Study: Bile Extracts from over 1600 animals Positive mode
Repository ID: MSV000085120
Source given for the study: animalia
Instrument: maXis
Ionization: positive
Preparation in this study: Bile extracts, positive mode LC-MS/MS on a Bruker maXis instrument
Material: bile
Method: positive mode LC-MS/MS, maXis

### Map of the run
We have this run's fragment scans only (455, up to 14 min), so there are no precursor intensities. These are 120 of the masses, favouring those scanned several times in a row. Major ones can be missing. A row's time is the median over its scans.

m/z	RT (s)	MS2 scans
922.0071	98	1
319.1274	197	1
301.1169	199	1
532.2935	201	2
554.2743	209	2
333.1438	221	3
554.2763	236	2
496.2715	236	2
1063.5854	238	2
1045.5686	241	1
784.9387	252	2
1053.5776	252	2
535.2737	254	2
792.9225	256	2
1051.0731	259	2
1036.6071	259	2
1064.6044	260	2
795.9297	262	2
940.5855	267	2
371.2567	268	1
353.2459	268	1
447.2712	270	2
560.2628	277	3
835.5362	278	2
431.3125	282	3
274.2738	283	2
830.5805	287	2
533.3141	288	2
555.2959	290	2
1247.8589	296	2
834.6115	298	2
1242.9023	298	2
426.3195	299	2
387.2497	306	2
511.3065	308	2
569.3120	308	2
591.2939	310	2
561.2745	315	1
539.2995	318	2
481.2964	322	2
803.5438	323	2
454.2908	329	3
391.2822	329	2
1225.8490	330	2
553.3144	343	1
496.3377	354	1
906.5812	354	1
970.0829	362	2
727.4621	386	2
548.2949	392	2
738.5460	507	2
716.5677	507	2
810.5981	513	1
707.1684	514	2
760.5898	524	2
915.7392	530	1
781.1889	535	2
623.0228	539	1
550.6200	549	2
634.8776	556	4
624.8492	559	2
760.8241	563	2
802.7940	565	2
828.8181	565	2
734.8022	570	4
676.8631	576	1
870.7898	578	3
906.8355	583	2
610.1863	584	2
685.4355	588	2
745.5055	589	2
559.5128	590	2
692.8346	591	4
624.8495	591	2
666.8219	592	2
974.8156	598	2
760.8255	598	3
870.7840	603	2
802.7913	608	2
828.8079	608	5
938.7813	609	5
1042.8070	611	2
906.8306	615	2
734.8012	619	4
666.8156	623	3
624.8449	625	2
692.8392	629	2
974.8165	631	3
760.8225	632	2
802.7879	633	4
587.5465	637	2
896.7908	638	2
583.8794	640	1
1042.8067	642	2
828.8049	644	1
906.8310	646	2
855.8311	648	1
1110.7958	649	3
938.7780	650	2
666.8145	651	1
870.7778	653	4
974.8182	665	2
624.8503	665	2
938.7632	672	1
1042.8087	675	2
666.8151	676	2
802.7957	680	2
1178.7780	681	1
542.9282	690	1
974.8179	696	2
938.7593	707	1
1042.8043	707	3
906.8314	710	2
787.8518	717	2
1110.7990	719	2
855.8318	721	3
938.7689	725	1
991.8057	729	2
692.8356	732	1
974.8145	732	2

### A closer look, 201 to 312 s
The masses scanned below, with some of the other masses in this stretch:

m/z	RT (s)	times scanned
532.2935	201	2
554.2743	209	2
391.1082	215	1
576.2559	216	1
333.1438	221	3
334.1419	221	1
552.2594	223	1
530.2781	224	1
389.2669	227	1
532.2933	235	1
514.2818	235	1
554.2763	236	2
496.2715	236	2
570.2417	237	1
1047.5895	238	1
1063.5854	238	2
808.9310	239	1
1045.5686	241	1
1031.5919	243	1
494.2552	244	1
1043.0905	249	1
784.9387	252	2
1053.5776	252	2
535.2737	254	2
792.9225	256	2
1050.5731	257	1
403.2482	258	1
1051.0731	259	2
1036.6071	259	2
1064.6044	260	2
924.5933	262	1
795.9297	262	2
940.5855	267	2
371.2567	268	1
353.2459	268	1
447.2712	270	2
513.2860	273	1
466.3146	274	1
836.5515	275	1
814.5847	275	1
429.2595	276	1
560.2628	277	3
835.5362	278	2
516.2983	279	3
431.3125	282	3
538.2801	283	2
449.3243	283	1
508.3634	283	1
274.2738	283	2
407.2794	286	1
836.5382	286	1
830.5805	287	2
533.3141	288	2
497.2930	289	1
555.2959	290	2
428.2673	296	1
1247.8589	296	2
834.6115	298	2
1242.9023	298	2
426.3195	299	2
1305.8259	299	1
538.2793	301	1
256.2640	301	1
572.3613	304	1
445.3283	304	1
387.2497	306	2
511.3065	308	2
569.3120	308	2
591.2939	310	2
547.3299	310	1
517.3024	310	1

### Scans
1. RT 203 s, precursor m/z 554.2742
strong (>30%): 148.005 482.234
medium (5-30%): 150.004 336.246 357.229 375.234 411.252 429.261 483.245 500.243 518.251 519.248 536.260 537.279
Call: Likely formula C26H45NO8S ([M+Na]+, ion C26H45NNaO8S+).
Candidates for C26H45NO8S [M+Na]+, with the chance of each:
0.08 CC(CCC(=O)NCCS(=O)(=O)O)C1CCC2C3C(O)C(O)C4CC(O)CCC4(C)C3CC(O)C12C (in silico)
0.04 CC(CCC(=O)NCCS(=O)(=O)O)C1CCC2C3C(O)CC4C(O)C(O)CCC4(C)C3CC(O)C12C
0.88 none of these
Peak formulas, by exact mass:
150.004 C3H4NO6+
357.229 C19H33O6+
483.245 C25H39O7S+
536.260 C26H43NNaO7S+

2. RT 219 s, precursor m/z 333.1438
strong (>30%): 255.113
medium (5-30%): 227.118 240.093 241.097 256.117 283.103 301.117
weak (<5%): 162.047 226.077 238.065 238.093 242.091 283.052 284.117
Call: Likely formula C17H20N2O5 ([M+H]+, ion C17H21N2O5+).
Peak formulas, by exact mass:
227.118 C14H15N2O+
241.097 C14H13N2O2+
255.113 C15H15N2O2+
301.117 C16H17N2O4+

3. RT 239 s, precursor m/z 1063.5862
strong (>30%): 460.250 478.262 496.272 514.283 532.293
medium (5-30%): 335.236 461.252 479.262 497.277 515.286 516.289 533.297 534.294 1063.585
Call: Composition C52H91N2O16S2+; not identified further. Likely class: Steroids and steroid derivatives.

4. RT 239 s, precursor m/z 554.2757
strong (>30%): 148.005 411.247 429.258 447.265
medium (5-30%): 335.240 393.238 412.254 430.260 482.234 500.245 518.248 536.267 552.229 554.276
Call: Level 3: related to the [M+Na]+ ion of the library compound, CC(CCC(=O)NCCS(=O)(=O)O)C1C(O)CC2C3C(O)CC4CC(O)CCC4(C)C3CCC21C, with +O (+15.9949 Da). That gives C26H45NO8S ([M+Na]+). Treat the relationship as a lead only.
Peak formulas, by exact mass:
412.254 C22H38NO4S+
429.258 C24H38NaO5+
536.267 C26H43NNaO7S+
554.276 C26H45NNaO8S+ precursor

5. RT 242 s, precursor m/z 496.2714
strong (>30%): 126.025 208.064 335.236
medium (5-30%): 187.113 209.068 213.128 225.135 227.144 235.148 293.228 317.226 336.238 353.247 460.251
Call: Composition C26H42NO6S+; not identified further.
Peak formulas, by exact mass:
208.064 C7H14NO4S+
213.128 C15H17O+
235.148 C18H19+
460.251 C26H38NO4S+

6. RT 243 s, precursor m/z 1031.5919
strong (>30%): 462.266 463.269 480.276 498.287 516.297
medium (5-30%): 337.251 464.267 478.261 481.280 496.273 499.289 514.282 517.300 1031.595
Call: Composition C52H91N2O14S2+; not identified further. Likely class: Steroids and steroid derivatives.

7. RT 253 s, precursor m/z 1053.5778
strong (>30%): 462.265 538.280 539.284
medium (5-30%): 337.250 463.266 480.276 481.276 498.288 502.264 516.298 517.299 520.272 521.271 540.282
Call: Composition C52H90N2NaO14S2+; not identified further. Much of the strong signal is not assigned to this ion.

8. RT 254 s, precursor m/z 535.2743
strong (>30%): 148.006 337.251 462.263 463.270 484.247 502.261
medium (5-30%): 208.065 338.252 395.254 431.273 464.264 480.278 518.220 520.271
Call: Ion formula probably C27H44NaO7S+. Another ion of the same compound would help confirm this.
Peak formulas, by exact mass:
431.273 C24H40NaO5+

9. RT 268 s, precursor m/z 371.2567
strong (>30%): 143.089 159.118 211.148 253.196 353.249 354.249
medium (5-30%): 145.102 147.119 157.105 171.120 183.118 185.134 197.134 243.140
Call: Composition C24H35O3+; not identified further.
Peak formulas, by exact mass:
145.102 C11H13+
159.118 C12H15+
183.118 C14H15+
197.134 C15H17+
211.148 C16H19+
253.196 C19H25+
353.249 C24H33O2+

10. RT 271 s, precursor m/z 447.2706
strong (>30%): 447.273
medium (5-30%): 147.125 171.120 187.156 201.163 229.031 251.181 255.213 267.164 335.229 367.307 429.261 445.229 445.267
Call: Ion formula probably C24H40NaO6+. This scan alone may not settle the call.

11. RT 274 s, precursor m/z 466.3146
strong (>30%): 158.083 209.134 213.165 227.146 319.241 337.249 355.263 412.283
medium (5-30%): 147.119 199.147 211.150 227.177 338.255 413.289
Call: [M+H]+ of C26H43NO6. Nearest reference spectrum glycocholic acid, CC(CCC(=O)NCC(=O)O)C1CCC2C3C(O)CC4CC(O)CCC4(C)C3CC(O)C12C; the fit is partial, so an isomer is as likely. Could also be glycohyocholic acid (CC(CCC(=O)NCC(=O)O)C1CCC2C3C(O)C(O)C4CC(O)CCC4(C)C3CCC12C).
Peak formulas, by exact mass:
199.147 C15H19+
209.134 C16H17+
211.150 C16H19+
213.165 C16H21+
319.241 C24H31+
337.249 C24H33O+
355.263 C24H35O2+
412.283 C26H38NO3+

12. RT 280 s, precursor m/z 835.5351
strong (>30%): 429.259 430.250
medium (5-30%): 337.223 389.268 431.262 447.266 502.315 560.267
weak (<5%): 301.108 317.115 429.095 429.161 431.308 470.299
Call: Ion formula probably C48H76NaO10+.
Peak formulas, by exact mass:
301.108 C17H17O5+
337.223 C16H33O7+

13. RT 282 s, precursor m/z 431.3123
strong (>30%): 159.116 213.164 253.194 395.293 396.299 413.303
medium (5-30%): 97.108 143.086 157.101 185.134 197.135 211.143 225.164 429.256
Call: Composition C27H43O4+; not identified further.
Peak formulas, by exact mass:
143.086 C11H11+
157.101 C12H13+
159.116 C12H15+
185.134 C14H17+
213.164 C16H21+
225.164 C17H21+
253.194 C19H25+
395.293 C27H39O2+
413.303 C27H41O3+

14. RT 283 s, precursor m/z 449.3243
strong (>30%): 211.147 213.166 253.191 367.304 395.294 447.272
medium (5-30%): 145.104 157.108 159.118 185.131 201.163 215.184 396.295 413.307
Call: Composition C27H45O5+; not identified further.

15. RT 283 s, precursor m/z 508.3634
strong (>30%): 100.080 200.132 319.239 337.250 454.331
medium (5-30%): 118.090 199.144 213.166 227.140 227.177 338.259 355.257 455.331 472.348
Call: Composition C29H50NO6+; not identified further. This scan alone may not settle the call. Much of the strong signal is not assigned to this ion.

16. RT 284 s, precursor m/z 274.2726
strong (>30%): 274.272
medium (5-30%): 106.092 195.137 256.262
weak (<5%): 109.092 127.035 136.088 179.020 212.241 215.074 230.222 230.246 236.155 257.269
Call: Composition C16H36NO2+; not identified further. This scan alone may not settle the call.
Candidates, with the chance of each:
0.25 Palmitic acid, CCCCCCCCCCCCCCCC(=O)O as [M+NH4]+
0.07 Lauryldiethanolamine, CCCCCCCCCCCCN(CCO)CCO as [M+H]+
0.68 none of these
Peak formulas, by exact mass:
230.246 C14H32NO+
256.262 C16H34NO+
274.272 C16H36NO2+ precursor

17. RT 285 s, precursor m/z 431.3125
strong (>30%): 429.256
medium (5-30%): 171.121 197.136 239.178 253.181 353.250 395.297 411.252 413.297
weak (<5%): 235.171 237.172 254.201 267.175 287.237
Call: Composition C27H43O4+; not identified further. This scan alone may not settle the call.

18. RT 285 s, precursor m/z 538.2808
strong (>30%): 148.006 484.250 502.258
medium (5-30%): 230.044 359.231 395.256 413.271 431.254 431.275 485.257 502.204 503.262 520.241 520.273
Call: Tentatively CC(CCC(=O)NCCS(=O)(=O)O)C1C(O)CC2C3C(O)CC4CC(O)CCC4(C)C3CCC21C or a related isomer (C26H45NO7S, [M+Na]+). Likely class: Steroids and steroid derivatives.
Candidates for C26H45NO7S [M+Na]+, with the chance of each:
0.05 CC(CCC(=O)NCCS(=O)(=O)O)C1CCC2C3C(O)CC4CC(O)CCC4(C)C3(O)CCC12C
0.05 CC(CCC(=O)NCCS(=O)(=O)O)C1C(O)CC2C3C(O)CC4CC(O)CCC4(C)C3CCC21C
0.04 Taurocholic acid, CC(CCC(=O)NCCS(=O)(=O)O)C1CCC2C3C(O)CC4CC(O)CCC4(C)C3CC(O)C12C
0.86 none of these
Peak formulas, by exact mass:
148.006 C4H6NO3S+
431.254 C24H40NaO3S+
520.273 C26H43NNaO6S+

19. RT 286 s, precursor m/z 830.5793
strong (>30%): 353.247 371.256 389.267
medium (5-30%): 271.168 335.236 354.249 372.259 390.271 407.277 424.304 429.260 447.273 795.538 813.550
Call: Ion formula probably C48H80NO10+. Another ion of the same compound would help confirm this.
Peak formulas, by exact mass:
271.168 C18H23O2+
335.236 C24H31O+
353.247 C24H33O2+
371.256 C24H35O3+
389.267 C24H37O4+
424.304 C24H42NO5+
447.273 C26H39O6+
795.538 C48H75O9+
813.550 C48H77O10+

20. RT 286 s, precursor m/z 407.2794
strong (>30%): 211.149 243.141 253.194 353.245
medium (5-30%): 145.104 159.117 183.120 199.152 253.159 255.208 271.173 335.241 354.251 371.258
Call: Composition C24H39O5+; not identified further. This scan alone may not settle the call. Much of the strong signal is not assigned to this ion.

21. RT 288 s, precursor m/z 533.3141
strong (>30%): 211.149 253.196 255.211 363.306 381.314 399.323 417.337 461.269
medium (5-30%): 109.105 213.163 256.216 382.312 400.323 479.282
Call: [M+H]+ of C27H48O8S; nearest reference CC(CCCC(C)(O)COS(=O)(=O)O)C1CCC2C3C(O)CC4CC(O)CCC4(C)C3CC(O)C12C, or a close isomer. (Steroids and steroid derivatives).
Peak formulas, by exact mass:
213.163 C16H21+
363.306 C24H43S+
381.314 C24H45OS+
417.337 C24H49O3S+
461.269 C27H41O4S+
479.282 C27H43O5S+

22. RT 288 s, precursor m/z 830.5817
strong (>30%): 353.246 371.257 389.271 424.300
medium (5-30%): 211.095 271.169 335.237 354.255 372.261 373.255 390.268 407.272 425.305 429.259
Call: Ion formula probably C48H80NO10+. Another ion of the same compound would help confirm this.
Peak formulas, by exact mass:
211.095 C11H15O4+
271.169 C18H23O2+
335.237 C24H31O+
353.246 C24H33O2+
371.257 C24H35O3+
407.272 C31H35+
424.300 C31H38N+
425.305 C28H41O3+

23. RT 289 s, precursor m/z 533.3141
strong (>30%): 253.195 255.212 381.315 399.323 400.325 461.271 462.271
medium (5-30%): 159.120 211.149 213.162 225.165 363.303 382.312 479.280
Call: Composition C27H49O8S+; not identified further. Likely class: Steroids and steroid derivatives.
Peak formulas, by exact mass:
159.120 C9H19S+
213.162 C16H21+
253.195 C19H25+
381.315 C24H45OS+
461.271 C27H41O4S+
479.280 C27H43O5S+

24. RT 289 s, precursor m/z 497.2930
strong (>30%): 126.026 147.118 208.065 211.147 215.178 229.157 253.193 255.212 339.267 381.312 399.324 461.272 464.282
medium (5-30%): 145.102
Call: Composition C27H45O6S+; not identified further. Likely class: Steroids and steroid derivatives.
Peak formulas, by exact mass:
145.102 C11H13+
147.118 C8H19S+
211.147 C16H19+
215.178 C16H23+
229.157 C16H21O+
253.193 C19H25+
339.267 C24H35O+
399.324 C27H43O2+
461.272 C27H41O4S+

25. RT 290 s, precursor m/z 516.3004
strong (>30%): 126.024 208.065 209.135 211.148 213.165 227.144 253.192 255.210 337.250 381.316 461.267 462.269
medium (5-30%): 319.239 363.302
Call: Elutes with scan 18, and together they fit one molecule, C26H45NO7S, as [M+Na]+ there and [M+H]+ here. From this scan alone: C26H45NO7S, [M+H]+: Taurocholic acid or an isomer (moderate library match). CC(CCC(=O)NCCS(=O)(=O)O)C1CCC2C3C(O)CC4CC(O)CCC4(C)C3CC(O)C12C. Compound class: Lipids and lipid-like molecules > Steroids and steroid derivatives.
Peak formulas, by exact mass:
208.065 C7H14NO4S+
209.135 C13H21S+
211.148 C16H19+
319.239 C24H31+
337.250 C24H33O+
462.269 C26H40NO4S+

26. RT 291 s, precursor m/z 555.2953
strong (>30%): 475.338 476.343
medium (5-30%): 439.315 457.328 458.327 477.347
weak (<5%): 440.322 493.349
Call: Comes out with scan 21, and together they fit one molecule, C27H48O8S, as [M+H]+ there and [M+Na]+ here. So this ion is probably C27H48NaO8S+.
Peak formulas, by exact mass:
457.328 C27H46NaO4+
475.338 C27H48NaO5+

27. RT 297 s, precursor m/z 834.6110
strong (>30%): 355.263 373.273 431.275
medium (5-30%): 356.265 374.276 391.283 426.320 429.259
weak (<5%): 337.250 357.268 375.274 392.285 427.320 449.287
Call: Composition C48H84NO10+; not identified further. Likely class: Steroids and steroid derivatives.
Peak formulas, by exact mass:
337.250 C24H33O+
355.263 C24H35O2+
373.273 C24H37O3+
391.283 C24H39O4+
426.320 C24H44NO5+

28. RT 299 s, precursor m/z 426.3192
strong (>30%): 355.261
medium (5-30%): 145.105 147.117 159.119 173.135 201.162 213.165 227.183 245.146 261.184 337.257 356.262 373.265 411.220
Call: Likely formula C24H40O5 ([M+NH4]+, ion C24H44NO5+). This scan alone may not settle the call.
Candidates for C24H40O5 [M+NH4]+, with the chance of each:
0.25 Muricholic acid, CC(CCC(=O)O)C1CCC2C3C(O)C(O)C4CC(O)CCC4(C)C3CCC12C
0.12 cholic acid, CC(CCC(=O)O)C1CCC2C3C(O)CC4CC(O)CCC4(C)C3CC(O)C12C
0.04 CC(CCC(=O)O)C1CC(O)C2C3CCC4CC(O)CCC4(C)C3C(O)CC12C
0.59 none of these
Peak formulas, by exact mass:
147.117 C11H15+
201.162 C15H21+
213.165 C16H21+
355.261 C24H35O2+

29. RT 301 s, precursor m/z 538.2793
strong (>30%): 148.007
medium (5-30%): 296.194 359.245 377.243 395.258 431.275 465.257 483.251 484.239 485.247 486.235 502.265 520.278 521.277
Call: Likely formula C26H45NO7S ([M+Na]+, ion C26H45NNaO7S+). Likely class: Steroids and steroid derivatives.
Candidates for C26H45NO7S [M+Na]+, with the chance of each:
0.10 CC(CCC(=O)O)C1CCC2C3C(O)CC4CC(NCCS(=O)(=O)O)CCC4(C)C3CC(O)C12C
0.05 Taurocholic acid, CC(CCC(=O)NCCS(=O)(=O)O)C1CCC2C3C(O)CC4CC(O)CCC4(C)C3CC(O)C12C
0.04 CC(CCC(=O)NCCS(=O)(=O)O)C1CCC2C3(O)CCC4CC(O)CCC4(C)C3CC(O)C12C
0.04 CC(CCC(=O)NCCS(=O)(=O)O)C1CCC2C3CC(O)C4CC(O)CCC4(C)C3CC(O)C12C
0.77 none of these
Peak formulas, by exact mass:
148.007 C4H6NO3S+
359.245 C19H35O6+

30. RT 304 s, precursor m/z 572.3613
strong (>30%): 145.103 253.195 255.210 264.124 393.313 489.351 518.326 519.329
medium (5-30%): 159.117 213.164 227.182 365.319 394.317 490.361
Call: Likely formula C30H53NO7S ([M+H]+, ion C30H54NO7S+). Likely class: Steroids and steroid derivatives.
Candidates for C30H53NO7S [M+H]+, with the chance of each:
0.11 CC(CCC(C)C1CCC2C3C(O)CC4CC(O)CCC4(C)C3CC(O)C12C)C(C)C(=O)NCCS(=O)(=O)O (in silico)
0.03 CC(C)C(CCC(C)C1CCC2C3C(O)CC4CC(O)CCC4(C)C3CC(O)C12C)C(=O)NCCS(=O)(=O)O (in silico)
0.86 none of these
Peak formulas, by exact mass:
145.103 C8H17S+
159.117 C12H15+
213.164 C16H21+
227.182 C14H27S+
253.195 C19H25+
255.210 C19H27+
365.319 C27H41+
393.313 C28H41O+
518.326 C30H48NO4S+

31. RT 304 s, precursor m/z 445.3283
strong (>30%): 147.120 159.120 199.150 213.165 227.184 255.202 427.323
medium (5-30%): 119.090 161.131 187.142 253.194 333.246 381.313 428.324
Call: Composition C28H45O4+; not identified further.

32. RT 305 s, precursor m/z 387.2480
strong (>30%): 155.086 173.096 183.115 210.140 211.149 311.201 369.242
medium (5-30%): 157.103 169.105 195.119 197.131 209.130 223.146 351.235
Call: Composition C24H35O4+; not identified further.
Candidates, with the chance of each:
0.30 12alpha-hydroxy-3-oxochola-4,6-dien-24-oate, CC(CCC(=O)O)C1CCC2C3C=CC4=CC(=O)CCC4(C)C3CC(O)C12C as [M+H]+
0.05 7alpha,12alpha-dihydroxy-3-oxochol-4-en-24-oate, CC(CCC(=O)O)C1CCC2C3C(O)CC4=CC(=O)CCC4(C)C3CC(O)C12C as [M+H-H2O]+
0.65 none of these
Peak formulas, by exact mass:
155.086 C12H11+
173.096 C12H13O+
183.115 C14H15+
197.131 C15H17+
209.130 C16H17+
211.149 C16H19+
223.146 C17H19+
311.201 C21H27O2+
351.235 C24H31O2+
369.242 C24H33O3+

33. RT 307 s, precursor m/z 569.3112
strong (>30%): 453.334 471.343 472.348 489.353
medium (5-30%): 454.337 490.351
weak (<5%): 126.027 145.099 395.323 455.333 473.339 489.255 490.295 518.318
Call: Likely formula C28H50O8S ([M+Na]+, ion C28H50NaO8S+). Likely class: Steroids and steroid derivatives.
Peak formulas, by exact mass:
453.334 C25H50NaO3S+
471.343 C28H48NaO4+
489.353 C28H50NaO5+

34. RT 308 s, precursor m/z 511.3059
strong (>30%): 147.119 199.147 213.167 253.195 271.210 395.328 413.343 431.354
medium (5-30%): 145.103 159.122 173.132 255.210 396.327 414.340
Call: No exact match. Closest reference: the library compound, CC(CCC(CCO)OS(=O)(=O)O)C1CCC2C3C(O)CC4CC(O)CCC4(C)C3CC(O)C12C ([M+H-2H2O]+ 483.2775), shifted by +28.0313 (+C2H4). That gives C28H47O6S+. The formula is firmer than the structure.
Peak formulas, by exact mass:
147.119 C8H19S+
173.132 C13H17+
199.147 C15H19+
213.167 C13H25S+
255.210 C19H27+
271.210 C16H31OS+
413.343 C28H45O2+
431.354 C28H47O3+

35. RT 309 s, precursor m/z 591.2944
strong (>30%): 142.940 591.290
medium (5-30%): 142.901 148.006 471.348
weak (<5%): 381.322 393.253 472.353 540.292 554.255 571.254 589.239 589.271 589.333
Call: Elutes with scan 33, and the two masses fit one molecule, C28H50O8S, as [M+Na]+ there and [M+2Na-H]+ here. From this scan alone: Ion formula probably C30H48NaO8S+.
Peak formulas, by exact mass:
142.940 C2NaO4S+
381.322 C24H45OS+
471.348 C28H48NaO4+
591.290 C30H48NaO8S+ precursor

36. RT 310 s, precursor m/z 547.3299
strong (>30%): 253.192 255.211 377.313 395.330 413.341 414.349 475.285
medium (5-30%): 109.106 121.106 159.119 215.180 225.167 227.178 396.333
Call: Appears at about the same time as scan 33, and the two masses fit one molecule, C28H50O8S, as [M+Na]+ there and [M+H]+ here. So this ion is probably C28H51O8S+.
Peak formulas, by exact mass:
159.119 C9H19S+
225.167 C14H25S+
227.178 C17H23+
255.211 C19H27+
395.330 C25H47OS+
413.341 C25H49O2S+
475.285 C28H43O4S+

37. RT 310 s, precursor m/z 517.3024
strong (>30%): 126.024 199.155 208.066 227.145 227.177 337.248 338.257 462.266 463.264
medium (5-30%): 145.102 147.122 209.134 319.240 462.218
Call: Likely Taurocholic acid, CC(CCC(=O)NCCS(=O)(=O)O)C1CCC2C3C(O)CC4CC(O)CCC4(C)C3CC(O)C12C or a close isomer (C26H45NO7S, [M+H]+). Likely class: Steroids and steroid derivatives. The selected precursor is its M+1 isotope peak.

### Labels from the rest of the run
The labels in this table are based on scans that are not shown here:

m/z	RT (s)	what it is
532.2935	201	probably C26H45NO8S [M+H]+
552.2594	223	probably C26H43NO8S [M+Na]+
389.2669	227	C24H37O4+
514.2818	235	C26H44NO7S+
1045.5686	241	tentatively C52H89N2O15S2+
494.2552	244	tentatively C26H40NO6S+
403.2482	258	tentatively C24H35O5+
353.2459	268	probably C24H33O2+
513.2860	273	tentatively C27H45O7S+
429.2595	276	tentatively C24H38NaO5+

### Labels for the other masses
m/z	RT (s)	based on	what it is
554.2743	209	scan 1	probably C26H45NO8S [M+Na]+
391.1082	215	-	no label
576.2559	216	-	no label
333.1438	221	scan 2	probably C17H20N2O5 [M+H]+
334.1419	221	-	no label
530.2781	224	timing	probably [M+H]+ of the molecule that gives 552.2594 (C26H43NO8S)
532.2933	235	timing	probably [M+H]+ of the molecule that gives 554.2763 (C26H45NO8S)
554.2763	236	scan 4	probably C26H45NO8S [M+Na]+
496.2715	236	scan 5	C26H42NO6S+
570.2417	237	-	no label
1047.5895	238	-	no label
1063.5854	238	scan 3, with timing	probably [2M+H]+ of the molecule that gives 554.2763 (C26H45NO8S)
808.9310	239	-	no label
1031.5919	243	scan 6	C52H91N2O14S2+
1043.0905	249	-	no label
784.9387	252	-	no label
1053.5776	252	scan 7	probably C52H90N2NaO14S2+ (the spectrum may be mixed)
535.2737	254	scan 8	tentatively C27H44NaO7S+
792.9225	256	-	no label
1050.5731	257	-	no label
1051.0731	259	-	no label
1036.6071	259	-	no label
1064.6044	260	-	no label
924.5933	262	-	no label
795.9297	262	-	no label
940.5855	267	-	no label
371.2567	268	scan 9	C24H35O3+
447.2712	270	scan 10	tentatively C24H40NaO6+
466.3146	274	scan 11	tentatively glycocholic acid or an isomer, C26H43NO6 [M+H]+
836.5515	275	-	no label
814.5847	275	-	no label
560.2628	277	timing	probably [M+2Na-H]+ of the molecule that gives 516.2983 (tentatively Taurocholic acid or an isomer)
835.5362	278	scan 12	tentatively C48H76NaO10+
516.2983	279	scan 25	tentatively Taurocholic acid or an isomer, C26H45NO7S [M+H]+
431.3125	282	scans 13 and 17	C27H43O4+
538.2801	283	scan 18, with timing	tentatively CC(CCC(=O)NCCS(=O)(=O)O)C1C(O)CC2C3C(O)CC4CC(O)CCC4(C)C3CCC21C or an isomer, C26H45NO7S [M+Na]+, though it may just be [M+Na]+ of the molecule that gives 516.2983 (tentatively Taurocholic acid or an isomer)
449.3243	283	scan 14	probably C27H45O5+
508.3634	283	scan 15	probably C29H50NO6+ (the spectrum may be mixed)
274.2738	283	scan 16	probably C16H36NO2+
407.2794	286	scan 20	probably C24H39O5+ (the spectrum may be mixed)
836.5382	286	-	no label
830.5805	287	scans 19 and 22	tentatively C48H80NO10+
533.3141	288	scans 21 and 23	tentatively CC(CCCC(C)(O)COS(=O)(=O)O)C1CCC2C3C(O)CC4CC(O)CCC4(C)C3CC(O)C12C or an isomer, C27H48O8S [M+H]+
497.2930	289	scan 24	C27H45O6S+
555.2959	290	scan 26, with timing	probably [M+Na]+ of the molecule that gives 533.3141 (C27H48O8S)
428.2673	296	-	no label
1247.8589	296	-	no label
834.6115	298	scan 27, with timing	probably [2M+NH4]+ of the molecule that gives 426.3195 (C24H40O5)
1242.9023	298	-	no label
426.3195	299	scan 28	probably C24H40O5 [M+NH4]+
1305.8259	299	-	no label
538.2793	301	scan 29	probably C26H45NO7S [M+Na]+
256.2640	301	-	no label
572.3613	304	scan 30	probably C30H53NO7S [M+H]+
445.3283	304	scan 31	probably C28H45O4+
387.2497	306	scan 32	C24H35O4+
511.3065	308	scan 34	C28H47O6S+
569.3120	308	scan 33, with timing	probably [M+Na]+ of the molecule that gives 547.3299 (C28H50O8S)
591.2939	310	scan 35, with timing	tentatively C30H48NaO8S+, though it may just be [M+2Na-H]+ of the molecule that gives 547.3299 (C28H50O8S)
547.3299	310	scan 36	probably C28H50O8S [M+H]+
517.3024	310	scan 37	perhaps an isotope peak of C26H46NO7S+

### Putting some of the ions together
- At 223 s, 2 masses probably come from one molecule, C26H43NO8S: 552.2594 [M+Na]+ and 530.2781 [M+H]+.
- At 236 s, 3 masses probably come from one molecule, C26H45NO8S: 554.2763 [M+Na]+, 532.2933 [M+H]+ and 1063.5854 [2M+H]+.
- At 279 s, 2 masses probably come from one molecule, tentatively Taurocholic acid or an isomer (C26H45NO7S): 516.2983 [M+H]+ and 560.2628 [M+2Na-H]+.
- At 288 s, 2 masses probably come from one molecule, tentatively CC(CCCC(C)(O)COS(=O)(=O)O)C1CCC2C3C(O)CC4CC(O)CCC4(C)C3CC(O)C12C or an isomer (C27H48O8S): 533.3141 [M+H]+ and 555.2959 [M+Na]+.
- At 299 s, 2 masses probably come from one molecule, C24H40O5: 426.3195 [M+NH4]+ and 834.6115 [2M+NH4]+.
- At 310 s, 2 masses probably come from one molecule, C28H50O8S: 547.3299 [M+H]+ and 569.3120 [M+Na]+.